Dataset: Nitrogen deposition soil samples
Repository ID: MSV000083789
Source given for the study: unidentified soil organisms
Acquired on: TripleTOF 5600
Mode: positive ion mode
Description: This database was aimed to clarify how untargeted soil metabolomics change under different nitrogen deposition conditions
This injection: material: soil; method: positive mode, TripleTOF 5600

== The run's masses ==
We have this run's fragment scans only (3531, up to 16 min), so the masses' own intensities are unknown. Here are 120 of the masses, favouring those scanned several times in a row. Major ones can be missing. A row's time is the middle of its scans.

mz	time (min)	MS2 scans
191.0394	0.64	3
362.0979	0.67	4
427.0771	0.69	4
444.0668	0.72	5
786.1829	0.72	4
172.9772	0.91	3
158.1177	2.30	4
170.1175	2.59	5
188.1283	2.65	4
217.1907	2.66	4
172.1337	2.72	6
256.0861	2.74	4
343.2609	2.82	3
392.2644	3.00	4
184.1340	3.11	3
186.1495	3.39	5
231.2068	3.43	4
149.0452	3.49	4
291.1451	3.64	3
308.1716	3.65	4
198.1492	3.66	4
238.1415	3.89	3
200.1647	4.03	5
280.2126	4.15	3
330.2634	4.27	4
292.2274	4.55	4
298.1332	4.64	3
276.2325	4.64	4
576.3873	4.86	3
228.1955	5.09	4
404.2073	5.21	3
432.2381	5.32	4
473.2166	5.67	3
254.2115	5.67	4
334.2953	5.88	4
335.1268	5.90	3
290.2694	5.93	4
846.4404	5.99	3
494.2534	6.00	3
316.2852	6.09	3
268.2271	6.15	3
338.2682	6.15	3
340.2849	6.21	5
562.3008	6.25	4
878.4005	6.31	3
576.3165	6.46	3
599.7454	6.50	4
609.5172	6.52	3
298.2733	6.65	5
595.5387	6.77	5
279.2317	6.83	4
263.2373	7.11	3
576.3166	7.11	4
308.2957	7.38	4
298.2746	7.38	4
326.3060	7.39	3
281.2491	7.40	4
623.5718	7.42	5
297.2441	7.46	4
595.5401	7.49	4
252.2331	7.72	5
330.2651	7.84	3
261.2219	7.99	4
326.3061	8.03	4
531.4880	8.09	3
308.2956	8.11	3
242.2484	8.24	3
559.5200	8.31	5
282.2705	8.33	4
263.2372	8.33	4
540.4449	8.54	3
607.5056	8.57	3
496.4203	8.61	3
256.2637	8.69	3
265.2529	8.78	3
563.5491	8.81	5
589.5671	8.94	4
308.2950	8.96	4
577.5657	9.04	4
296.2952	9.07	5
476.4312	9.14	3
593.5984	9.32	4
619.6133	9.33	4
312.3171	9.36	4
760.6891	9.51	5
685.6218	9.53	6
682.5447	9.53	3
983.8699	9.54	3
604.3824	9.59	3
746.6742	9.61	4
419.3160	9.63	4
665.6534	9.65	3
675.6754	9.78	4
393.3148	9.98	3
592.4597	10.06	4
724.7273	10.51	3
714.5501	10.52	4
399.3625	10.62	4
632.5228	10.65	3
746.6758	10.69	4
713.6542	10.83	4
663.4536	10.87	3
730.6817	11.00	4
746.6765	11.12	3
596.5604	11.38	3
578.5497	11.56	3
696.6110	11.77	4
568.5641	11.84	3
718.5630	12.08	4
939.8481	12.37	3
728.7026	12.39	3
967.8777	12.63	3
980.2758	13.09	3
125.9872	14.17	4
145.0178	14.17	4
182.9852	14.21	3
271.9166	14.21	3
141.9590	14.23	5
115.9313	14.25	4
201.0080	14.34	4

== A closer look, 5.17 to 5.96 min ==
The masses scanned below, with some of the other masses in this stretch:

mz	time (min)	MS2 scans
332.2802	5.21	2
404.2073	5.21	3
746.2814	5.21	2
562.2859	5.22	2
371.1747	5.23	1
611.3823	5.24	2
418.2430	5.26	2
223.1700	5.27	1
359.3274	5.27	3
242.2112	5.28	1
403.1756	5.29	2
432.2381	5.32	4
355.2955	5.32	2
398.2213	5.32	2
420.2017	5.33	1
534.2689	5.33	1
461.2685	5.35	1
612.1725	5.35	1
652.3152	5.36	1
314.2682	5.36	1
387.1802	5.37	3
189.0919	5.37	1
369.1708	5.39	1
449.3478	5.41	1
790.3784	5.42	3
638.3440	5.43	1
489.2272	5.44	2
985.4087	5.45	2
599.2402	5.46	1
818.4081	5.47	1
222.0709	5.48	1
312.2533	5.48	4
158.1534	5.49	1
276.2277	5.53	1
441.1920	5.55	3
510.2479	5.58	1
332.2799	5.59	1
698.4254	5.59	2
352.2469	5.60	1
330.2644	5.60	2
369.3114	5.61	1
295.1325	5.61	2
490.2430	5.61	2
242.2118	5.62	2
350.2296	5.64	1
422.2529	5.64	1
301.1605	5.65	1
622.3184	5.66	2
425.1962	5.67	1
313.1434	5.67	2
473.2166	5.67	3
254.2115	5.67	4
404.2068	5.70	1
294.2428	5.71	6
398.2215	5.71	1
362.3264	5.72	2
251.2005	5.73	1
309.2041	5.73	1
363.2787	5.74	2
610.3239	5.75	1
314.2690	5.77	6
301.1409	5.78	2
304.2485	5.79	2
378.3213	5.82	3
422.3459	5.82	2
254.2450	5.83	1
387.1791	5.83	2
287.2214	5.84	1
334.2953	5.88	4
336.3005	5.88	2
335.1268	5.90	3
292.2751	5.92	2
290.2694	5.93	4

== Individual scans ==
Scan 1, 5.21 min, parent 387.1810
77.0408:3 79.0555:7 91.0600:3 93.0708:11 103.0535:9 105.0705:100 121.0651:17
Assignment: [M+H]+ of C22H26O6; best candidate, uncertain: Cc1ccc(C2OC3COC(c4ccc(C)cc4)OC3C(C(O)CO)O2)cc1. Confidence 0.50.
Fragment ions: m/z 121.0651 C8H9O+; m/z 105.0705 C8H9+; m/z 103.0535 C8H7+; m/z 93.0708 C7H9+; m/z 79.0555 C6H7+
Structure candidates for C22H26O6 [M+H]+, most likely first: Cc1ccc(C2OC3COC(c4ccc(C)cc4)OC3C(C(O)CO)O2)cc1: 50%; Cc1ccc(C2OCC(C3OC(c4ccc(C)cc4)OC3C(O)CO)O2)cc1: 5%; Cc1ccc(C2OCC(C(O)C(O)C3COC(c4ccc(C)cc4)O3)O2)cc1: 4%; not listed: 41%

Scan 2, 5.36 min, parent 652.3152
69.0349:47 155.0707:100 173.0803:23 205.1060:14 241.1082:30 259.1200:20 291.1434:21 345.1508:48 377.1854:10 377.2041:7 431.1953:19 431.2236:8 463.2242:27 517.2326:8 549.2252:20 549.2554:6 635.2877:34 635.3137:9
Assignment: Best ion formula, uncertain: C29H50NO15+. Confidence 0.75. Likely class: Carboxylic acids and derivatives. A better scan would help confirm this.
Fragment ions: m/z 635.2877 C29H47O15+; m/z 549.2554 C25H41O13+; m/z 431.1953 C20H31O10+; m/z 345.1508 C23H21O3+; m/z 291.1434 C13H23O7+; m/z 259.1200 C12H19O6+; m/z 241.1082 C12H17O5+; m/z 205.1060 C9H17O5+; m/z 173.0803 C8H13O4+; m/z 155.0707 C8H11O3+; m/z 69.0349 C4H5O+

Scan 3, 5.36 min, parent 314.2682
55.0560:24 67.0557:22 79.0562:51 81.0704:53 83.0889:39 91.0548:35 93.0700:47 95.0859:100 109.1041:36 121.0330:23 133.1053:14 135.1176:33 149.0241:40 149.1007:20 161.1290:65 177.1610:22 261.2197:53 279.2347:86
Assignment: The ion is C18H36NO3+. A better scan would help confirm this.

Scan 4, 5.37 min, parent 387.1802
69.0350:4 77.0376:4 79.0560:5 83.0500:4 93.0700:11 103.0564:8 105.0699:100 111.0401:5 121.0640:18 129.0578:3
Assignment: Ion C22H27O6+, likely [M+H]+ of C22H26O6; structure open. Confidence 0.90.
Fragment ions: m/z 121.0640 C8H9O+; m/z 105.0699 C8H9+; m/z 93.0700 C7H9+; m/z 77.0376 C6H5+
Structure candidates for C22H26O6 [M+H]+, most likely first: Cc1ccc(C2OC3COC(c4ccc(C)cc4)OC3C(C(O)CO)O2)cc1: 51%; Cc1ccc(C2OCC(C3OC(c4ccc(C)cc4)OC3C(O)CO)O2)cc1: 5%; Cc1ccc(C2OCC(C(O)C(O)C3COC(c4ccc(C)cc4)O3)O2)cc1: 4%; not listed: 40%

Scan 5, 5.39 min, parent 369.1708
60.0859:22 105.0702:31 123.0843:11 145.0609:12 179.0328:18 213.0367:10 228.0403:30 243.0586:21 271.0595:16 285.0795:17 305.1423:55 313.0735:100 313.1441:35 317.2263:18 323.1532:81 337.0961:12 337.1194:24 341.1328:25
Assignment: The ion is C22H25O5+. This ion alone may not settle the call. Some main peaks are unassigned, so the spectrum may be mixed.

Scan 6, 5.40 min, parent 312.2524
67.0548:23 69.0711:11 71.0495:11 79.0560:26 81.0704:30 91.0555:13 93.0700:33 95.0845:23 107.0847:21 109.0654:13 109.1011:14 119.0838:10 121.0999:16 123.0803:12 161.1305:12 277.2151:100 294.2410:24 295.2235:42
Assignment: The ion is C18H34NO3+. Confidence 1.00.
Fragment ions: m/z 277.2151 C18H29O2+; m/z 123.0803 C8H11O+; m/z 109.1011 C8H13+; m/z 109.0654 C7H9O+; m/z 107.0847 C8H11+; m/z 95.0845 C7H11+; m/z 93.0700 C7H9+; m/z 91.0555 C7H7+; m/z 81.0704 C6H9+; m/z 71.0495 C4H7O+; m/z 69.0711 C5H9+; m/z 67.0548 C5H7+

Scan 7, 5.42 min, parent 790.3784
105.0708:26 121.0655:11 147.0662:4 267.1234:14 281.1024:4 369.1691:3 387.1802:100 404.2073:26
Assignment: This mass peaks at the same time as that of scan 1, and together they fit one molecule, C22H26O6, as [M+H]+ there and [2M+NH4]+ here. The ion is then C44H56NO12+.
Fragment ions: m/z 404.2073 C22H30NO6+; m/z 387.1802 C22H27O6+; m/z 267.1234 C14H19O5+; m/z 121.0655 C8H9O+; m/z 105.0708 C8H9+

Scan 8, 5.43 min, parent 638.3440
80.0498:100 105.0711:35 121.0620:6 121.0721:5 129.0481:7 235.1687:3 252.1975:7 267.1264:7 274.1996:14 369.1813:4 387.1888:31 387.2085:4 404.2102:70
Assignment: By mass alone: 105.0711 C8H9+, 80.0498 C5H6N+. Formula: undetermined. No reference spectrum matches.

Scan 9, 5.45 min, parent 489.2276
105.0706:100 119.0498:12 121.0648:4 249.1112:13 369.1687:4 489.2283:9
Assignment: By mass alone: 105.0706 C8H9+. Candidate ion formulas, none certain: C30H33O6+, score 0.33. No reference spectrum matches.

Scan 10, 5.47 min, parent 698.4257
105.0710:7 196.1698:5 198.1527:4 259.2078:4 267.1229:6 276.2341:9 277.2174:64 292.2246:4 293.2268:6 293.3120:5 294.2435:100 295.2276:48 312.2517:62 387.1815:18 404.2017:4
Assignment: By mass alone: 105.0710 C8H9+. Candidate ion formulas, none certain: C38H61NNaO9+, score 0.08. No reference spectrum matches.

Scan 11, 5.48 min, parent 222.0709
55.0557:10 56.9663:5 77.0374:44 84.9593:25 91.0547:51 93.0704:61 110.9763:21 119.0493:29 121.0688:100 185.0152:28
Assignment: By mass alone: 93.0704 C7H9+, 91.0547 C7H7+. Possible markers: 91.0547 (benzyl or tropylium). Formula: undetermined. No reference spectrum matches.

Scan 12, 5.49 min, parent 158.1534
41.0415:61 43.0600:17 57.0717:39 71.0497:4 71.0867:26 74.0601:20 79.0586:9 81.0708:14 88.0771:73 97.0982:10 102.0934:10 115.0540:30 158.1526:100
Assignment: By mass alone: 88.0771 C4H10NO+, 74.0601 C3H8NO+, 71.0867 C5H11+. Formula: undetermined. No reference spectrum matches.

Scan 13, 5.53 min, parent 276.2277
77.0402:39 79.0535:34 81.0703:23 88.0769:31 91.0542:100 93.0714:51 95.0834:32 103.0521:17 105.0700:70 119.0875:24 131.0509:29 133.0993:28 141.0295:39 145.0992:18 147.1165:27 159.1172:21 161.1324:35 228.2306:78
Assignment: By mass alone: 88.0769 C4H10NO+. Formula: undetermined. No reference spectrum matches.

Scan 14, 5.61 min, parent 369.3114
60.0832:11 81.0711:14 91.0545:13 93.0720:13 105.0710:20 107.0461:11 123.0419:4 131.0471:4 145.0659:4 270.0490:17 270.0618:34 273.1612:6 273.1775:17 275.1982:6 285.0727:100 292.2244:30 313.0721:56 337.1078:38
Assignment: By mass alone: 105.0710 C8H9+, 91.0545 C7H7+, 81.0711 C6H9+. Formula: undetermined. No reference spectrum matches.

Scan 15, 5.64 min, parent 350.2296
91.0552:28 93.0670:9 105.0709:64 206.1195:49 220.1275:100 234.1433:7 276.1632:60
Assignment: By mass alone: 105.0709 C8H9+, 91.0552 C7H7+. Possible markers: 91.0552 (benzyl or tropylium). Formula: undetermined. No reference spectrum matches.

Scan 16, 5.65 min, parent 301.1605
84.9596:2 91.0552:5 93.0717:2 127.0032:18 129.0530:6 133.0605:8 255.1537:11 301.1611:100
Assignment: Neutral losses: CH2O2 to 255.1537. By mass alone: 91.0552 C7H7+. Possible markers: 91.0552 (benzyl or tropylium). Formula: undetermined. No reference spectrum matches.

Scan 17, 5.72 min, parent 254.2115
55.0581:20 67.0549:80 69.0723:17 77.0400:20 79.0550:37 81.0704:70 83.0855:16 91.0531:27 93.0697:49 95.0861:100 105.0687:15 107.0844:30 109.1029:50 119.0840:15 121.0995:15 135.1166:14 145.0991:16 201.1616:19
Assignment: Best ion formula, uncertain: C15H28NO2+. This ion alone may not settle the call. Confidence 0.78.
Fragment ions: m/z 135.1166 C10H15+; m/z 95.0861 C7H11+; m/z 93.0697 C7H9+; m/z 83.0855 C6H11+; m/z 81.0704 C6H9+; m/z 79.0550 C6H7+; m/z 77.0400 C6H5+; m/z 67.0549 C5H7+

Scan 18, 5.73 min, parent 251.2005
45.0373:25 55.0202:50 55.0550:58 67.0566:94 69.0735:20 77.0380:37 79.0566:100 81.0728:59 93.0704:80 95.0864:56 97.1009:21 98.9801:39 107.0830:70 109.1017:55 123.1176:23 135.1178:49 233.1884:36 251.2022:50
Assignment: Ion C16H27O2+, likely [M+H]+ of C16H26O2; structure open. Some main peaks are unassigned, so the spectrum may be mixed.

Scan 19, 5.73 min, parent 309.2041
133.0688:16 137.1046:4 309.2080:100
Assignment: Best ion formula, uncertain: C18H29O4+. A better scan would help confirm this.

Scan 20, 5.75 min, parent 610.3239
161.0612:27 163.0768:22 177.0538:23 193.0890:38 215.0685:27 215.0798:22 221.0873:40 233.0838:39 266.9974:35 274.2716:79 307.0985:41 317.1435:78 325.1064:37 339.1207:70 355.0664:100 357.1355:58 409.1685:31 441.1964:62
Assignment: Best ion formula, uncertain: C31H48NO11+. Confidence 0.56.
Fragment ions: m/z 409.1685 C17H29O11+; m/z 355.0664 C15H15O10+; m/z 325.1064 C19H17O5+; m/z 317.1435 C11H25O10+; m/z 307.0985 C19H15O4+; m/z 266.9974 C7H7O11+; m/z 233.0838 C16H11NO+•; m/z 215.0798 C9H13NO5+•; m/z 193.0890 C14H11N+•; m/z 177.0538 C10H9O3+; m/z 163.0768 C10H11O2+; m/z 161.0612 C10H9O2+

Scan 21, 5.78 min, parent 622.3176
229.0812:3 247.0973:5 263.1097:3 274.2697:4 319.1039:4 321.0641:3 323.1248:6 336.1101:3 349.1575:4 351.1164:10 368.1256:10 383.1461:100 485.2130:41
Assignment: Best ion formula, uncertain: C32H48NO11+. Confidence 0.57.
Fragment ions: m/z 351.1164 C13H21NO10+•; m/z 247.0973 C14H15O4+

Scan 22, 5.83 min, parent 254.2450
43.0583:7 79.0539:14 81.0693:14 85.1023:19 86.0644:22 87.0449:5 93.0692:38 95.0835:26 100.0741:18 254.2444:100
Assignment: Formula: undetermined. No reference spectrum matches.

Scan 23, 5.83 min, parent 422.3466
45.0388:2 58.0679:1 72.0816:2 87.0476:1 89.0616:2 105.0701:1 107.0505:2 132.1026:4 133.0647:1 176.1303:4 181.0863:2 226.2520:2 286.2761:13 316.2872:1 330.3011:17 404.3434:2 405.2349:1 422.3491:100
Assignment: Ion C22H48NO6+, likely [M]+ of C22H48NO6; structure open. Confidence 0.79.
Fragment ions: m/z 422.3491 C22H48NO6+ (precursor); m/z 330.3011 C19H40NO3+; m/z 316.2872 C18H38NO3+; m/z 286.2761 C17H36NO2+; m/z 226.2520 C15H32N+; m/z 181.0863 C10H13O3+; m/z 133.0647 C9H9O+; m/z 132.1026 C6H14NO2+; m/z 107.0505 C7H7O+; m/z 105.0701 C8H9+; m/z 72.0816 C4H10N+
Structure candidates for C22H48NO6 [M]+, most likely first: CCCCCCCCCCCC[N+](CCOCCO)(CC(O)CO)CC(O)CO (in silico): 9%; CCCCCCCCCCCC[N+](CCOCO)(CCOCO)CCOCCO (in silico): 3%; not listed: 88%

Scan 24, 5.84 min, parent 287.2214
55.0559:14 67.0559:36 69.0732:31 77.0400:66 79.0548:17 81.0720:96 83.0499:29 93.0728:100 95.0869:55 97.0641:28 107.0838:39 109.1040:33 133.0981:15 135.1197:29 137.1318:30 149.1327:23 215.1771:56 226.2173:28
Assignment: Ion C16H31O4+, likely [M+H]+ of C16H30O4; structure open. Some main peaks are unassigned, so the spectrum may be mixed.

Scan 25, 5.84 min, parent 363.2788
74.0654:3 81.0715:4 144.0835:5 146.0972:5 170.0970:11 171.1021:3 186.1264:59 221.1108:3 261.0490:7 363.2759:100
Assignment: By mass alone: 170.0970 C12H12N+, 146.0972 C10H12N+. Formula: undetermined. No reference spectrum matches.

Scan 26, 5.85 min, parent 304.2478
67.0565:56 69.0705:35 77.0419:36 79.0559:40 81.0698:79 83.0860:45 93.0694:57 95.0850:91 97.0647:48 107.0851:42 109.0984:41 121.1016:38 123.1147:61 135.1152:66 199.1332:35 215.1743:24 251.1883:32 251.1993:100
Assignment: Elutes with scan 24, and together they fit one molecule, C16H30O4, as [M+H]+ there and [M+NH4]+ here. From this scan alone: By mass alone: 83.0860 C6H11+, 81.0698 C6H9+, 69.0705 C5H9+. Candidate ion formulas, none certain: C16H34NO4+, score 0.28. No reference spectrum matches.

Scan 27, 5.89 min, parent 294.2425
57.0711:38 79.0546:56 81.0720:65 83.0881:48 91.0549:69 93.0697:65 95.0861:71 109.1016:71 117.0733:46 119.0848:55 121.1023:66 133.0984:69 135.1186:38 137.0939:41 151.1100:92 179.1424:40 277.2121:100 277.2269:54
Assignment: Best ion formula, uncertain: C18H32NO2+.

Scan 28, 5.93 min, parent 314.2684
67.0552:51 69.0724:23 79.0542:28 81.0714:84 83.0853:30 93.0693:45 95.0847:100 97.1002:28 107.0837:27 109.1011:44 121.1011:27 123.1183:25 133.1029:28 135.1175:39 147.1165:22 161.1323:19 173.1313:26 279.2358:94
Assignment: Ion C18H36NO3+, likely [M+NH4]+ of C18H32O3; structure open. Confidence 0.94.
Fragment ions: m/z 161.1323 C12H17+; m/z 147.1165 C11H15+; m/z 135.1175 C10H15+; m/z 123.1183 C9H15+; m/z 121.1011 C9H13+; m/z 109.1011 C8H13+; m/z 97.1002 C7H13+; m/z 95.0847 C7H11+; m/z 93.0693 C7H9+; m/z 83.0853 C6H11+; m/z 79.0542 C6H7+; m/z 67.0552 C5H7+

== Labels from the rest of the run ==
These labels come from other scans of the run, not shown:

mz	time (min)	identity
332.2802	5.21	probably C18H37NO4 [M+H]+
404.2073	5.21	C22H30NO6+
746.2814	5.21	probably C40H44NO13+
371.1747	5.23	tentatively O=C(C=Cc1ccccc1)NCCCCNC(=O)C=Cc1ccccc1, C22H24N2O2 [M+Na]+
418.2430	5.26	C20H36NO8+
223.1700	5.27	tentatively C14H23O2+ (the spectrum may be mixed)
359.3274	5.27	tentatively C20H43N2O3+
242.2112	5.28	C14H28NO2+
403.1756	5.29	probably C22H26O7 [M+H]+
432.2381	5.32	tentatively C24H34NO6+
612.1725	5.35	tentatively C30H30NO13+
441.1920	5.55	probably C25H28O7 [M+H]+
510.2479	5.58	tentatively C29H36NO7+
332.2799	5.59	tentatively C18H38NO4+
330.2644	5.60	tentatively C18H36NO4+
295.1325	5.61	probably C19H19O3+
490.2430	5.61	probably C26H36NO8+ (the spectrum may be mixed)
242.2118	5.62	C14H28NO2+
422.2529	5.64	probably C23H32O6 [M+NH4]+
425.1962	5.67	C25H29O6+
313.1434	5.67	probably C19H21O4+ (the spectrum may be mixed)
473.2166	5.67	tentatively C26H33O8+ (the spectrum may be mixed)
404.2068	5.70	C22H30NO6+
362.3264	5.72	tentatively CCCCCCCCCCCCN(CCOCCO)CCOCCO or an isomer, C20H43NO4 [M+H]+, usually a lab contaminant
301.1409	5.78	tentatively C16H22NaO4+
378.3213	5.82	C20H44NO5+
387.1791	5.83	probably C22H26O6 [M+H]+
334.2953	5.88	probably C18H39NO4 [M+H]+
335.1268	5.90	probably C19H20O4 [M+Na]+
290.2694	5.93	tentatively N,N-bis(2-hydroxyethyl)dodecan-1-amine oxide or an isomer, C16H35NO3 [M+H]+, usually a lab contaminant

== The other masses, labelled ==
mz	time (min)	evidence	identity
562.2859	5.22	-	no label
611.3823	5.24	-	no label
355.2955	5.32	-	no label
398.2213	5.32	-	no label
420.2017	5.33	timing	probably [M+NH4]+ of the molecule that gives 403.1756 (C22H26O7)
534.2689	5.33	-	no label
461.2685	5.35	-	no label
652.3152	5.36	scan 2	tentatively C29H50NO15+
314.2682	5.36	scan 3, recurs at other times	probably C18H36NO3+ (perhaps background, or a peak's tail)
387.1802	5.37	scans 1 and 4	tentatively Cc1ccc(C2OC3COC(c4ccc(C)cc4)OC3C(C(O)CO)O2)cc1, C22H26O6 [M+H]+
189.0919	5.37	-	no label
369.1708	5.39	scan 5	probably C22H25O5+ (the spectrum may be mixed)
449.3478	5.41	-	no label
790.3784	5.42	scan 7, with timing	probably [2M+NH4]+ of the molecule that gives 387.1802 (C22H26O6)
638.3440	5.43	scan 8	no label
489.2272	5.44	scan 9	no label
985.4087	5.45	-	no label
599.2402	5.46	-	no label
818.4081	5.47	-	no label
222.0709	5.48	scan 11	no label
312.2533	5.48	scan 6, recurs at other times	C18H34NO3+ (perhaps background, or a peak's tail)
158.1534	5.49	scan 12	no label
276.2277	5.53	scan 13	no label
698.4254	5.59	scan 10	no label
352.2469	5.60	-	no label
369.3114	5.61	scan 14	no label
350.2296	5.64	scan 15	no label
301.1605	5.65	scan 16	no label
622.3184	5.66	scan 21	tentatively C32H48NO11+
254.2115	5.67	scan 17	tentatively C15H28NO2+
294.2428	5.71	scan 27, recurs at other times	tentatively C18H32NO2+ (perhaps background, or a peak's tail)
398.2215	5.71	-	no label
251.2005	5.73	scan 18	probably C16H26O2 [M+H]+ (the spectrum may be mixed)
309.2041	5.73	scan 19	tentatively C18H29O4+
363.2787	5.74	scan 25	no label
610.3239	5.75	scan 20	tentatively C31H48NO11+
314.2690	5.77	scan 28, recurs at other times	probably C18H32O3 [M+NH4]+ (perhaps background, or a peak's tail)
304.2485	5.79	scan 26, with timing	probably [M+NH4]+ of the molecule that gives 287.2214 (C16H30O4)
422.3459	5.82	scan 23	probably C22H48NO6 [M]+
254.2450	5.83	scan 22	no label
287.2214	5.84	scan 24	probably C16H30O4 [M+H]+ (the spectrum may be mixed)
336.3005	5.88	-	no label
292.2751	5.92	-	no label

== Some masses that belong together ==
- At 5.29 min, 2 masses probably come from one molecule, C22H26O7: 403.1756 [M+H]+ and 420.2017 [M+NH4]+.
- At 5.37 min, 2 masses probably come from one molecule, tentatively Cc1ccc(C2OC3COC(c4ccc(C)cc4)OC3C(C(O)CO)O2)cc1 (C22H26O6): 387.1802 [M+H]+ and 790.3784 [2M+NH4]+.
- At 5.84 min, 2 masses probably come from one molecule, C16H30O4: 287.2214 [M+H]+ and 304.2485 [M+NH4]+.